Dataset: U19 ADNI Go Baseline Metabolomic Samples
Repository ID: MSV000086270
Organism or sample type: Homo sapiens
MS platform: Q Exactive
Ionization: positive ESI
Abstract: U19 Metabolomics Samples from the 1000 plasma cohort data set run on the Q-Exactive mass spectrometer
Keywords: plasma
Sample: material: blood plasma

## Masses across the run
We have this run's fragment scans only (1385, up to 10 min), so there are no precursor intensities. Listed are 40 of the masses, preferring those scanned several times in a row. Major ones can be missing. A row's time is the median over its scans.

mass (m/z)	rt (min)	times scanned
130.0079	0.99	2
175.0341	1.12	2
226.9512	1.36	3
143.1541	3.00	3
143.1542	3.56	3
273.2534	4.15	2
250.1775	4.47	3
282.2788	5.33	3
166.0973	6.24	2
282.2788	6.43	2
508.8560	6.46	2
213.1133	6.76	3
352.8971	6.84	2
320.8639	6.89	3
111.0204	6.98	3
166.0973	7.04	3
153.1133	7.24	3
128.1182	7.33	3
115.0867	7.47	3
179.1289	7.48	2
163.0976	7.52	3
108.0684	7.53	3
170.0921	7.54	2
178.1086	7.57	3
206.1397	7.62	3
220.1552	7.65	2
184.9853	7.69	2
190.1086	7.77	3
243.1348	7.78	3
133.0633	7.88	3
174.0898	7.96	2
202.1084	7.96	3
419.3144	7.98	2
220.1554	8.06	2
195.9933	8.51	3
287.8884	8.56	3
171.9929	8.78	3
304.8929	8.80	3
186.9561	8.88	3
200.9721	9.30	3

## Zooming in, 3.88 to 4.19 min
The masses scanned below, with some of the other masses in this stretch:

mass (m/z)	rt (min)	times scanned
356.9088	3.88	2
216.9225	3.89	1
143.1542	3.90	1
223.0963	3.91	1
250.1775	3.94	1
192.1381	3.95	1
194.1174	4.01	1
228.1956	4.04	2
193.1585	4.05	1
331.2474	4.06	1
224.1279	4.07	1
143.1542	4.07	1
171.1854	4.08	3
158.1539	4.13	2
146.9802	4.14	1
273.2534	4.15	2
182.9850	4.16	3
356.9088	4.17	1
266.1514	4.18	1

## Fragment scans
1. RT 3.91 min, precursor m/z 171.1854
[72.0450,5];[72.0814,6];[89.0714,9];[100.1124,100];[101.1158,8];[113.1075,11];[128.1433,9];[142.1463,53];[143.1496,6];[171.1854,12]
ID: Ion C10H23N2+, likely [M+H]+ of C10H22N2; structure open. Estimated probability 0.89.
Candidates for C10H22N2 [M+H]+, with the chance of each: N,N,N',N'-tetraethylethene-1,2-diamine, CCN(C=CN(CC)CC)CC (0.17) | something else (0.83)

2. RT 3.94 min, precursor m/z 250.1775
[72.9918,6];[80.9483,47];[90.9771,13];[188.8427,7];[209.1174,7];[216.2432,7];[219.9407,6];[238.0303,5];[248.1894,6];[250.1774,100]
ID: The ion is C13H25NNaO2+. This ion alone may not settle the call.

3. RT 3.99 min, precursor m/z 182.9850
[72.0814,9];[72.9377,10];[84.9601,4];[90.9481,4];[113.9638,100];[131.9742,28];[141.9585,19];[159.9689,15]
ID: Reads as inorganic or metal-containing ion. Estimated probability 0.80.

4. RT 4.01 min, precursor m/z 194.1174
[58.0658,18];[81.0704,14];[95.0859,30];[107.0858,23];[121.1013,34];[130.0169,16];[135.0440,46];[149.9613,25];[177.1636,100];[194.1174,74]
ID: Losses from the precursor: C3H9N to 135.0440. Best ion formula, uncertain: C11H16NO2+. This scan alone may not settle the call.

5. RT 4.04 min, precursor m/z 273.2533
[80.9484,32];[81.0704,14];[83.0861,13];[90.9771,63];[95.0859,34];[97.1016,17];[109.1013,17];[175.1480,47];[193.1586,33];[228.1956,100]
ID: Losses from the precursor: C2H7N to 228.1956. Fragments with one fitting formula: 97.1016 C7H13+. No confident formula. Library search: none.

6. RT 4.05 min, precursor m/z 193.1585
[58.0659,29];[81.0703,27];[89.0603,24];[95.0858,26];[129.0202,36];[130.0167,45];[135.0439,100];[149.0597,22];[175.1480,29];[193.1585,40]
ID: Losses from the precursor: H2O to 175.1480. The ion is C13H21O+. Some main peaks are unassigned, so the spectrum may be mixed.

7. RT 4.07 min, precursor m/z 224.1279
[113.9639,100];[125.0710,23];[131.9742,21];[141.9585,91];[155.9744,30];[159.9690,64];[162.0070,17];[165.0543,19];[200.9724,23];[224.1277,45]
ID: Losses from the precursor: C3H9N to 165.0543. Best ion formula, uncertain: C12H18NO3+. This scan alone may not settle the call. Some main peaks are unassigned, so the spectrum may be mixed.

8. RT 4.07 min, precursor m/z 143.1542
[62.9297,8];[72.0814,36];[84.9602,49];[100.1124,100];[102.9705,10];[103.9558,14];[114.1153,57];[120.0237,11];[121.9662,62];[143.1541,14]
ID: Ion C8H19N2+, likely [M+H]+ of C8H18N2; structure open. Estimated probability 0.73.

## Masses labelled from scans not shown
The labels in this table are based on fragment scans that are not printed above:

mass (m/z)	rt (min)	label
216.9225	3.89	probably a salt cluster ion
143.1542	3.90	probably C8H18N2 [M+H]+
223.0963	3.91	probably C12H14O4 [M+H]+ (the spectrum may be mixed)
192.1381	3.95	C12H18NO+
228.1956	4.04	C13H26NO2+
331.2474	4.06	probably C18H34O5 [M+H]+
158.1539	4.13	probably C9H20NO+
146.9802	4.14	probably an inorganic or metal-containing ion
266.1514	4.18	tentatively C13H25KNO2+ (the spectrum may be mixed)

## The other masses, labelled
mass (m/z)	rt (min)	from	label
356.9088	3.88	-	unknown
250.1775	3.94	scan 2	probably C13H25NNaO2+
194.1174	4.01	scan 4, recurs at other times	tentatively C11H16NO2+ (perhaps background, or a peak's tail)
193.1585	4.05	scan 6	probably C13H21O+ (the spectrum may be mixed)
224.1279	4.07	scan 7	tentatively C12H18NO3+ (the spectrum may be mixed)
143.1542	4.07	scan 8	probably C8H18N2 [M+H]+
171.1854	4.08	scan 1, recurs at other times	probably C10H22N2 [M+H]+ (perhaps background, or a peak's tail)
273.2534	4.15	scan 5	unknown
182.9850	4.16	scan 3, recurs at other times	probably an inorganic or metal-containing ion (perhaps background, or a peak's tail)
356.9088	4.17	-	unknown